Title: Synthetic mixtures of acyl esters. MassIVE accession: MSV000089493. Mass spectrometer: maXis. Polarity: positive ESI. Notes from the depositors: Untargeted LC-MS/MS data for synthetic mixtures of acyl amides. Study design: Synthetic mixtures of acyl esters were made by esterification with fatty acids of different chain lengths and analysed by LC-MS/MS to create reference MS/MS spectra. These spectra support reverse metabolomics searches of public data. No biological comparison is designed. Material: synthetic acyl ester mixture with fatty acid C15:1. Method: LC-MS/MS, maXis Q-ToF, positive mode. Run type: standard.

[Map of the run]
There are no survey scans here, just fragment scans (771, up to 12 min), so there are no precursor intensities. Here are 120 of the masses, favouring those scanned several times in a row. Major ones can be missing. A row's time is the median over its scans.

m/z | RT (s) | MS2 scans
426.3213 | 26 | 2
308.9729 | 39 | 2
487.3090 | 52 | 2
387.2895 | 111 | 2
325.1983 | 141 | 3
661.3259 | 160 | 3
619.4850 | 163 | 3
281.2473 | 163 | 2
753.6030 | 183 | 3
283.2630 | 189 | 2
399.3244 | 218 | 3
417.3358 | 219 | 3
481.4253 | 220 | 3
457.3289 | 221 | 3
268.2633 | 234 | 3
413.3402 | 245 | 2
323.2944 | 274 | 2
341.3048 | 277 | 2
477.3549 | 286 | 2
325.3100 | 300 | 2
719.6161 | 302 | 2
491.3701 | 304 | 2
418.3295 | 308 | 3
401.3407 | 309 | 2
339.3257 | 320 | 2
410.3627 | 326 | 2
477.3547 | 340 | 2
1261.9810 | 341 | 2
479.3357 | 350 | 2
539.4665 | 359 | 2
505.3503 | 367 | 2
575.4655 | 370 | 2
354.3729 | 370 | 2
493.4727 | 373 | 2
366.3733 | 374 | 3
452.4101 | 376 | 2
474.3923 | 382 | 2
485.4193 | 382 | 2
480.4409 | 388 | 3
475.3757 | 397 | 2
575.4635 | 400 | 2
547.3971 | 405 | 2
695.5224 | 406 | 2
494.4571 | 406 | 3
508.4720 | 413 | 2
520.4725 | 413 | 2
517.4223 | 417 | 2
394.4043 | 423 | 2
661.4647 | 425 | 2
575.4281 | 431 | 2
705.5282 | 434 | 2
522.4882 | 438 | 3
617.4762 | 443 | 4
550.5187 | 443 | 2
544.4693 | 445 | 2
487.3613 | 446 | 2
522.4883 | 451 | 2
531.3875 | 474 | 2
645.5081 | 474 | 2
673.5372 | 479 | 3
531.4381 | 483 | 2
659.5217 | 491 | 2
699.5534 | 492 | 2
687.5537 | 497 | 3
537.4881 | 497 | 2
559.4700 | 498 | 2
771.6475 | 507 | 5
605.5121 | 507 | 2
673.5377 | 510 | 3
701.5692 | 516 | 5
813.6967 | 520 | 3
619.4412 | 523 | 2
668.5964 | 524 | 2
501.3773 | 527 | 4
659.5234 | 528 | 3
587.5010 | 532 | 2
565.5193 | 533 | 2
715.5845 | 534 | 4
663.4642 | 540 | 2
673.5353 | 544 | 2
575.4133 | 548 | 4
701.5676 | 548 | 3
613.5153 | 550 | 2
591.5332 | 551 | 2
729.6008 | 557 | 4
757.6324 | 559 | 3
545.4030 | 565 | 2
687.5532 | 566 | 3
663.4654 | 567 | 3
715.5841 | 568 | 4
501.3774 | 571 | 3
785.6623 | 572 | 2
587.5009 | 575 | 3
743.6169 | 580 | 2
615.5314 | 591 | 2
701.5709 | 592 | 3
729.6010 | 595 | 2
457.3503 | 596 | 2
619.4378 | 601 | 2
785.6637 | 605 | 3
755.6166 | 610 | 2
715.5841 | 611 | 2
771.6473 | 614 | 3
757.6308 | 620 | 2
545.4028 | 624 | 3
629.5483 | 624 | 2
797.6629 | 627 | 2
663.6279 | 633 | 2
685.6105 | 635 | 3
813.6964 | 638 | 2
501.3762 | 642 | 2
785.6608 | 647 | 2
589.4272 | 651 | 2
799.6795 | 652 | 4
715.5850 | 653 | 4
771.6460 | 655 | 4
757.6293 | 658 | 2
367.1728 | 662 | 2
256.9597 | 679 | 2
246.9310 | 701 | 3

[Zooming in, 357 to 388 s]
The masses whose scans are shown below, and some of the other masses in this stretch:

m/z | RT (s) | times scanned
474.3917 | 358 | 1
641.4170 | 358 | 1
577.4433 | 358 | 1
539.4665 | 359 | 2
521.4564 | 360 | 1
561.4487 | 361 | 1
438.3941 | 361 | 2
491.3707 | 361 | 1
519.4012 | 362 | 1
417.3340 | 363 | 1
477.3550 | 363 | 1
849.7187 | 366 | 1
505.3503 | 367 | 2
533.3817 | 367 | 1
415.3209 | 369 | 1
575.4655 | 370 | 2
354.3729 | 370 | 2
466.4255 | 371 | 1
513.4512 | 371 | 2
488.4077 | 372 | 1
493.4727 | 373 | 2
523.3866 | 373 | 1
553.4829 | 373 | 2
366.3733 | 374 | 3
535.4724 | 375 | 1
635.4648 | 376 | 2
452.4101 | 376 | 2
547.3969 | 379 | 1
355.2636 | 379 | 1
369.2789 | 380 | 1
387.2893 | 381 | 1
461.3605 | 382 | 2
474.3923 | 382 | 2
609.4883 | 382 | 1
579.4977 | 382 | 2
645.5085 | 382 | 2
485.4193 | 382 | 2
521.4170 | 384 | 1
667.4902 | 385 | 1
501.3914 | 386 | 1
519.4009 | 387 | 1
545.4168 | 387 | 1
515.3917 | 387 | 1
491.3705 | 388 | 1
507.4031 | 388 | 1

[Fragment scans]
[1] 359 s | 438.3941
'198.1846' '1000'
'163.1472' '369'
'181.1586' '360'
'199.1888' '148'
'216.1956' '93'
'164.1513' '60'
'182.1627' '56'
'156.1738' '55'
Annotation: Ion formula probably C27H52NO3+. (p = 0.73).
Assigned peaks: 156.1738 = C10H22N+; 163.1472 = C12H19+; 181.1586 = C12H21O+; 198.1846 = C12H24NO+; 216.1956 = C12H26NO2+

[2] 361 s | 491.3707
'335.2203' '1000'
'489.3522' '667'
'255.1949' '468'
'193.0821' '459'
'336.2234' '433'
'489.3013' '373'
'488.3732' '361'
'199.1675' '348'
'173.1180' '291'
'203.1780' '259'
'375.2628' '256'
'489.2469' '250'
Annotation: Ion formula probably C28H52NaO5+. This ion alone may not settle the call.

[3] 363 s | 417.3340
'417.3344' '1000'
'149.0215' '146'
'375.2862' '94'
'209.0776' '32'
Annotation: Ion formula probably C25H46NaO3+. This ion alone may not settle the call.

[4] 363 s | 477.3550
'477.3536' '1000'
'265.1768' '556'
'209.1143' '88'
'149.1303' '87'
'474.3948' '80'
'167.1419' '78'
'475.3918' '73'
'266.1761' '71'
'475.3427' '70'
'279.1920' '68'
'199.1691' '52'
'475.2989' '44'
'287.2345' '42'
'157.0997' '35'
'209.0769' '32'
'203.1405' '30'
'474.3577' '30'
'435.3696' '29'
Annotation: Low-mass fragments fit 167.1419 C11H19O+.

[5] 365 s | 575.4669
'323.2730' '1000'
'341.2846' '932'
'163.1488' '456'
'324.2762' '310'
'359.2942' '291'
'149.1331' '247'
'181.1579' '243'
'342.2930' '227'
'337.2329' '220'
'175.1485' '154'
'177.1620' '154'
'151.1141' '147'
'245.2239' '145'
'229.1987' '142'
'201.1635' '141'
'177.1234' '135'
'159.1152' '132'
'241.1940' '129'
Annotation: Ion formula probably C36H63O5+.

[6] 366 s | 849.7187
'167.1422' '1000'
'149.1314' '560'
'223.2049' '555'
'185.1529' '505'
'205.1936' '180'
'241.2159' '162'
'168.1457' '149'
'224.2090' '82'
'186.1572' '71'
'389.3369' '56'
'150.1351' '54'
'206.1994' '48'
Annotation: Ion formula probably C52H97O8+. (p = 0.54).
Assigned peaks: 149.1314 = C11H17+; 167.1422 = C11H19O+; 185.1529 = C11H21O2+; 205.1936 = C15H25+; 223.2049 = C15H27O+; 241.2159 = C15H29O2+

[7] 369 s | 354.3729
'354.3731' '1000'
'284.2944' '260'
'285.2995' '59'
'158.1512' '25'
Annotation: C23H48NO+; most likely C23H47NO as [M+H]+. No structure assigned. A better scan would help confirm this. (p = 0.88).
Assigned peaks: 284.2944 = C18H38NO+ loss of C5H10; 354.3731 = C23H48NO+ precursor
Candidates for C23H47NO [M+H]+, with the chance of each: 0.10 N,N-dimethylhenicosanamide, CCCCCCCCCCCCCCCCCCCCC(=O)N(C)C; 0.03 N-propan-2-ylicosanamide, CCCCCCCCCCCCCCCCCCCC(=O)NC(C)C; 0.87 not listed

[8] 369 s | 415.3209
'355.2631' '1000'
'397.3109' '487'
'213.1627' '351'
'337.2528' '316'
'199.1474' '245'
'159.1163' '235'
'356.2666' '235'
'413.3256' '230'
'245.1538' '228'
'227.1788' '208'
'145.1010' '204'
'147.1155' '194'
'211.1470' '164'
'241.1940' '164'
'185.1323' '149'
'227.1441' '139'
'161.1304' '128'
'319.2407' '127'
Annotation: Composition C27H43O3+; not identified further.

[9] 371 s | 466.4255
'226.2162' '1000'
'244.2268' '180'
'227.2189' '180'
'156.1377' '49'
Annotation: Ion formula probably C29H56NO3+. (p = 0.79). Class: Fatty Acyls.
Assigned peaks: 156.1377 = C9H18NO+; 226.2162 = C14H28NO+; 244.2268 = C14H30NO2+

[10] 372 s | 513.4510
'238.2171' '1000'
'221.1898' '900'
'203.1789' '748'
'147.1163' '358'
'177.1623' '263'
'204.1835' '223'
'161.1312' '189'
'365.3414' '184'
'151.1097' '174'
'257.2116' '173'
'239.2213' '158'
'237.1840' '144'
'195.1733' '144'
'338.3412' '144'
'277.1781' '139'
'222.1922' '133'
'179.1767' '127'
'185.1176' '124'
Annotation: Ion formula probably C31H61O5+.

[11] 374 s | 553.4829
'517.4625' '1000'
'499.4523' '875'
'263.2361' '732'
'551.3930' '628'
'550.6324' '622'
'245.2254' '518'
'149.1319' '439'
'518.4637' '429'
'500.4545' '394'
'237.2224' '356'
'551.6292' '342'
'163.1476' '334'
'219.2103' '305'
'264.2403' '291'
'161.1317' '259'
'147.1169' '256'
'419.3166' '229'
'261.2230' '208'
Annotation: Low-mass fragments fit 163.1476 C12H19+, 161.1317 C12H17+, 149.1319 C11H17+.

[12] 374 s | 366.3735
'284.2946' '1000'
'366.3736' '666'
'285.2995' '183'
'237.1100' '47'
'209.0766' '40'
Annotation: [M+H]+ of C24H47NO; a weak lead is N-cyclohexyloctadecanamide, CCCCCCCCCCCCCCCCCC(=O)NC1CCCCC1 or something close to it. (p = 0.63).
Assigned peaks: 284.2946 = C18H38NO+ loss of C6H10; 366.3736 = C24H48NO+ precursor

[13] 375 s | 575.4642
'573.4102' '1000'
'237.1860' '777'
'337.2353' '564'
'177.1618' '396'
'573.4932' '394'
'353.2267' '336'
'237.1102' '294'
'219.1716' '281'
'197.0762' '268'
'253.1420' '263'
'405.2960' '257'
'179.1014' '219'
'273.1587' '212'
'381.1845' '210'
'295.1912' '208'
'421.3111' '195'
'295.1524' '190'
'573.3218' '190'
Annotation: Ion formula probably C34H64NaO5+. This ion alone may not settle the call.

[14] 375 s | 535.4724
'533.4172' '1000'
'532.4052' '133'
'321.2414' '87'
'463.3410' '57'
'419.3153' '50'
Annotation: Ion formula probably C34H63O4+. This ion alone may not settle the call. Much of the strong signal is not assigned to this ion.

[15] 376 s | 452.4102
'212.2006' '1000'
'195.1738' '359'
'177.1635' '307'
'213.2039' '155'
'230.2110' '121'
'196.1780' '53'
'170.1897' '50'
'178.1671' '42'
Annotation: A weak lead: FA 23:1 amide of valine, C28H53NO3, [M+H]+. (p = 0.59).
Assigned peaks: 170.1897 = C11H24N+; 177.1635 = C13H21+; 195.1738 = C13H23O+; 212.2006 = C13H26NO+; 230.2110 = C13H28NO2+

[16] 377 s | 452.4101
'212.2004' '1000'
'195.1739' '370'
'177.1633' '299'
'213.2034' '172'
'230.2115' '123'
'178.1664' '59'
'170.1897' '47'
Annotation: A weak lead: FA 23:1 amide of valine, C28H53NO3, [M+H]+. (p = 0.59).
Assigned peaks: 170.1897 = C11H24N+; 177.1633 = C13H21+; 195.1739 = C13H23O+; 212.2004 = C13H26NO+

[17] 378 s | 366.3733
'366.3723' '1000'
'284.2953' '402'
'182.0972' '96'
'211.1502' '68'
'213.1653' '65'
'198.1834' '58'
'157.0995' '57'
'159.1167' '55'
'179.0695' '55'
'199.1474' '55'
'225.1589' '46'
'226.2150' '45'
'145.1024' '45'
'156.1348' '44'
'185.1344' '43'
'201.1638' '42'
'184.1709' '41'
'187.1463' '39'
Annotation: Composition C24H48NO+; not identified further. A better scan would help confirm this.

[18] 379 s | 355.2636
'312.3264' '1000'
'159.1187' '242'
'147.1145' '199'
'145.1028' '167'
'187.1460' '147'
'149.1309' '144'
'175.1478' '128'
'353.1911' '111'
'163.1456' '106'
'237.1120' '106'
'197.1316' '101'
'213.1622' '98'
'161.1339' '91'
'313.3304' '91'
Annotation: Composition C24H35O2+; not identified further. A better scan would help confirm this.

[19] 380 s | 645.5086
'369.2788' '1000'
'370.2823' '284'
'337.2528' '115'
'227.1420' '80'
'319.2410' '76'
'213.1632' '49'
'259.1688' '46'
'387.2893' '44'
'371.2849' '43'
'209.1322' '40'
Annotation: C40H69O6+; most likely C40H68O6 as [M+H]+. No structure assigned.

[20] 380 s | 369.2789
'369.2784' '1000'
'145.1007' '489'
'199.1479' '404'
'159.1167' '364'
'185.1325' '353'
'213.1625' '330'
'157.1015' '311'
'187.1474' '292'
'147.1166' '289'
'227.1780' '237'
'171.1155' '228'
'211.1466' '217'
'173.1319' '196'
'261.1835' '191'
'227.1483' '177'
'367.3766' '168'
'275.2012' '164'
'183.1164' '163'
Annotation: C25H37O2+; most likely C25H40O4 as [M+H-2H2O]+. No structure assigned. (p = 0.84). Class: Steroids and steroid derivatives.
Assigned peaks: 145.1007 = C11H13+; 147.1166 = C11H15+; 157.1015 = C12H13+; 159.1167 = C12H15+; 171.1155 = C13H15+; 173.1319 = C13H17+; 183.1164 = C14H15+; 185.1325 = C14H17+; 187.1474 = C14H19+; 199.1479 = C15H19+; 211.1466 = C16H19+; 213.1625 = C16H21+; 227.1780 = C17H23+; 261.1835 = C17H25O2+; 369.2784 = C25H37O2+ precursor

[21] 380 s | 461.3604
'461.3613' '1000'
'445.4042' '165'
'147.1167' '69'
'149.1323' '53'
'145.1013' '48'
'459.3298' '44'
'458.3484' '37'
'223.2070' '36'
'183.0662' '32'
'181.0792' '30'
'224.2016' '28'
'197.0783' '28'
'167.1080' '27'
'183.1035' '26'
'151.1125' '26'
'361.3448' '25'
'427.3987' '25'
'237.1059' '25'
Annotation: Low-mass fragments fit 149.1323 C11H17+, 147.1167 C11H15+.

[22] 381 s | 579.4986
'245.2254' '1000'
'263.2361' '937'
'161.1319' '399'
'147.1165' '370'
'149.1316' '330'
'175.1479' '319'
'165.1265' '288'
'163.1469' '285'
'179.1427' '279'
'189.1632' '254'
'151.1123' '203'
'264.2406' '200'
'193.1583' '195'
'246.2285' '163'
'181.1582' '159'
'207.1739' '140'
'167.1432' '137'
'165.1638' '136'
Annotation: [M+H]+ of C36H66O5; a weak lead is CCCCCCC(O)CC=CCCCCCCCC(=O)OC(CC=CCCCCCCCC(=O)O)CCCCCC or something close to it. (p = 0.52). Class: Fatty Acyls.
Assigned peaks: 147.1165 = C11H15+; 149.1316 = C11H17+; 161.1319 = C12H17+; 163.1469 = C12H19+; 165.1265 = C11H17O+; 165.1638 = C12H21+; 167.1432 = C11H19O+; 175.1479 = C13H19+; 179.1427 = C12H19O+; 181.1582 = C12H21O+; 189.1632 = C14H21+; 193.1583 = C13H21O+; 207.1739 = C14H23O+; 245.2254 = C18H29+; 263.2361 = C18H31O+
Candidates for C36H66O5 [M+H]+, with the chance of each: 0.10 CCCCCCC(O)CC=CCCCCCCCC(=O)OC(CC=CCCCCCCCC(=O)O)CCCCCC; 0.07 CCCCCCC(CC=CCCCCCCCC(=O)O)OC(CC=CCCCCCCCC(=O)O)CCCCCC; 0.05 CCCCCC=CCC(CCCCCCCCC(=O)O)OC(CC=CCCCCC)CCCCCCCCC(=O)O; 0.04 10-[(Z)-10-hydroxyoctadec-12-enoyl]oxyoctadec-12-enoic acid, CCCCCC=CCC(O)CCCCCCCCC(=O)OC(CC=CCCCCC)CCCCCCCCC(=O)O; 0.03 CCCCCC=CCCC(CCCCCCCC(=O)O)OC(CCC=CCCCCC)CCCCCCCC(=O)O; 0.71 not listed

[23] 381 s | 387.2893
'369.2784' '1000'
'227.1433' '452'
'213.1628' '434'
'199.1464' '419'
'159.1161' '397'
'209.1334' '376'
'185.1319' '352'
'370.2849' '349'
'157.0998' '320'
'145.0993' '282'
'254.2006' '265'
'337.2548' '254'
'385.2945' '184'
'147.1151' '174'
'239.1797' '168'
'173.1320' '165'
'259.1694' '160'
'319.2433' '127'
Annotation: Comes out with scan 20, and together they fit one molecule, C25H40O4, as [M+H-2H2O]+ there and [M+H-H2O]+ here. Going by this scan only: Likely Cholic Acid, Methyl Ester, COC(=O)CCC(C)C1CCC2C3C(O)CC4CC(O)CCC4(C)C3CC(O)C12C or a close isomer (C25H42O5, [M+H-2H2O]+). (p = 0.89). Class: Steroids and steroid derivatives.
Assigned peaks: 157.0998 = C12H13+; 159.1161 = C12H15+; 173.1320 = C13H17+; 185.1319 = C14H17+; 199.1464 = C15H19+; 213.1628 = C16H21+; 369.2784 = C25H37O2+ loss of H2O; 370.2849 = C25H38O2+•
Candidates for C25H42O5 [M+H-2H2O]+, with the chance of each: 0.43 Cholic Acid, Methyl Ester, COC(=O)CCC(C)C1CCC2C3C(O)CC4CC(O)CCC4(C)C3CC(O)C12C; 0.57 not listed

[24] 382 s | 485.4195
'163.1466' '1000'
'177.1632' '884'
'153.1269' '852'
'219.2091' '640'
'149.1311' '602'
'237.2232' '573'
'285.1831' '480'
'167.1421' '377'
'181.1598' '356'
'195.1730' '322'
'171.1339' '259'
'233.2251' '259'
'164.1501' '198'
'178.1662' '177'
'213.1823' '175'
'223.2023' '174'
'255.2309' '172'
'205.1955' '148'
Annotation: Ion formula probably C29H57O5+. A better scan would help confirm this. (p = 0.78).
Assigned peaks: 149.1311 = C11H17+; 153.1269 = C10H17O+; 163.1466 = C12H19+; 167.1421 = C11H19O+; 177.1632 = C13H21+; 195.1730 = C13H23O+; 219.2091 = C16H27+; 233.2251 = C17H29+; 255.2309 = C16H31O2+

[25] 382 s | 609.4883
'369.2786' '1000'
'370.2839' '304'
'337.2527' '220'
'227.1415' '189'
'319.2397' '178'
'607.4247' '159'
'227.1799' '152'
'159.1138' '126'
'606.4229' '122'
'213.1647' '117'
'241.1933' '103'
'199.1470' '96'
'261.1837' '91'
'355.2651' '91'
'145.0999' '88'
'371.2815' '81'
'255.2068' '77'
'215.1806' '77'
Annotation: Appears at about the same time as scan 19, and the two masses fit one molecule, C40H68O6, as [M+H]+ there and [M+H-2H2O]+ here. The ion is then C40H65O4+.

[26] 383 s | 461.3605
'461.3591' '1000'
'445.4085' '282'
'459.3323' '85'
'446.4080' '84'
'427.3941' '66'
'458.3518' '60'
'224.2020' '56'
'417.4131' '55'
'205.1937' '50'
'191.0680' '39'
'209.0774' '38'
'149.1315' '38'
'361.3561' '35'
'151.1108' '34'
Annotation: Composition C27H50NaO4+; not identified further. This ion alone may not settle the call.

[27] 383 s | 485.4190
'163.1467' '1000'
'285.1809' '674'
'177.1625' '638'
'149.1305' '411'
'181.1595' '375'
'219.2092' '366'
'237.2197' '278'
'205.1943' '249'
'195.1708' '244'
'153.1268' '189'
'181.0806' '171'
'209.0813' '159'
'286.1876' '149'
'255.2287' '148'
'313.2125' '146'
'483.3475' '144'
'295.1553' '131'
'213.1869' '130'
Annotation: Ion formula probably C29H57O5+. A better scan would help confirm this.

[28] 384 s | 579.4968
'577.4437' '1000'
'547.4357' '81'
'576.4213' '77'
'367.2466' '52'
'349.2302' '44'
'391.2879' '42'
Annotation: Composition C36H67O5+; not identified further. A better scan would help confirm this. Much of the strong signal is not assigned to this ion.

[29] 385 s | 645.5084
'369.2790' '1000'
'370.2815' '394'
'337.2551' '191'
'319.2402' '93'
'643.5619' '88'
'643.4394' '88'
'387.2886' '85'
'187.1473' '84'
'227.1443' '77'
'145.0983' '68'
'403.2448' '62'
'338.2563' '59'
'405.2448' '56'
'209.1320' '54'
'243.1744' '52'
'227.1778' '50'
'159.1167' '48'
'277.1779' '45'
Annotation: C40H69O6+; most likely C40H68O6 as [M+H]+. No structure assigned.

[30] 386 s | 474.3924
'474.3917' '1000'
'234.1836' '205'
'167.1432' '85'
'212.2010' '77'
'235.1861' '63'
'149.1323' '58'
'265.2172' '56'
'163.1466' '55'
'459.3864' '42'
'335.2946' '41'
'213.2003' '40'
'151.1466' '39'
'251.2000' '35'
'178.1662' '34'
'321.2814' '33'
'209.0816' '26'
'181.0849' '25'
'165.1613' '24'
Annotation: A weak lead: Cer 28:2;O2, C28H53NO3, [M+Na]+. This ion alone may not settle the call. (p = 0.70).
Assigned peaks: 149.1323 = C11H17+; 151.1466 = C11H19+; 163.1466 = C12H19+; 167.1432 = C11H19O+; 181.0849 = C10H13O3+; 212.2010 = C13H26NO+; 234.1836 = C15H24NO+; 251.2000 = C16H27O2+; 474.3917 = C28H53NNaO3+ precursor

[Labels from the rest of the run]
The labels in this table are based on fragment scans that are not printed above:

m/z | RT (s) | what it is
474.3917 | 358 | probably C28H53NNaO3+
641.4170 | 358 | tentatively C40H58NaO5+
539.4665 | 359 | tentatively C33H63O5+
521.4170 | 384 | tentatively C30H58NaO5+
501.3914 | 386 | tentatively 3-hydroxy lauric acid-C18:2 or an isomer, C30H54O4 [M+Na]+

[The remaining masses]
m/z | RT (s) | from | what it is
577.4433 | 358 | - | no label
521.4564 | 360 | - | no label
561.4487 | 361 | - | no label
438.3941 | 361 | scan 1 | tentatively C27H52NO3+
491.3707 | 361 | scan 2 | tentatively C28H52NaO5+
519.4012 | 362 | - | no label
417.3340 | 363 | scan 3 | tentatively C25H46NaO3+
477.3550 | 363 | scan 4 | no label
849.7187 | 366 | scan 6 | tentatively C52H97O8+
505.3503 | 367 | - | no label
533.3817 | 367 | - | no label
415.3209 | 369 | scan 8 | probably C27H43O3+
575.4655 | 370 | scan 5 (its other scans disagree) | tentatively C36H63O5+
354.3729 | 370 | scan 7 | probably C23H47NO [M+H]+
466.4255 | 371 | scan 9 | tentatively C29H56NO3+
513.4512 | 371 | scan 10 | tentatively C31H61O5+
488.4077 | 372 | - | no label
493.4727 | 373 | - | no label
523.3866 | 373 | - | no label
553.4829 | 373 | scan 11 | no label
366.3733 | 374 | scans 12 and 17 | tentatively N-cyclohexyloctadecanamide or an isomer, C24H47NO [M+H]+, usually a lab contaminant
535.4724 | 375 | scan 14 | tentatively C34H63O4+ (the spectrum may be mixed)
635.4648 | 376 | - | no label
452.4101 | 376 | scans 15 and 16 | tentatively FA 23:1 amide of valine, C28H53NO3 [M+H]+
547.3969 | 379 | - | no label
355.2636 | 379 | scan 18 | probably C24H35O2+
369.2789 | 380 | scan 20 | probably C25H40O4 [M+H-2H2O]+
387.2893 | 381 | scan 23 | likely Cholic Acid, Methyl Ester or an isomer, C25H42O5 [M+H-2H2O]+
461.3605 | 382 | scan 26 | probably C27H50NaO4+
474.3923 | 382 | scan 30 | tentatively Cer 28:2;O2, C28H53NO3 [M+Na]+
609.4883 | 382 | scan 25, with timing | probably [M+H-2H2O]+ of the molecule that gives 645.5085 (C40H68O6)
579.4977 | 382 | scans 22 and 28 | tentatively CCCCCCC(O)CC=CCCCCCCCC(=O)OC(CC=CCCCCCCCC(=O)O)CCCCCC or an isomer, C36H66O5 [M+H]+
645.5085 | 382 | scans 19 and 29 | probably C40H68O6 [M+H]+
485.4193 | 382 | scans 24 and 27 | tentatively C29H57O5+
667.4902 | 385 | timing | probably [M+Na]+ of the molecule that gives 645.5085 (C40H68O6)
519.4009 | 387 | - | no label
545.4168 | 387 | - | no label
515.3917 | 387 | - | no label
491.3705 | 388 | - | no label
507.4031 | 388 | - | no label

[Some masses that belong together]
- At 382 s, 3 masses probably come from one molecule, C40H68O6: 645.5085 [M+H]+, 667.4902 [M+Na]+ and 609.4883 [M+H-2H2O]+.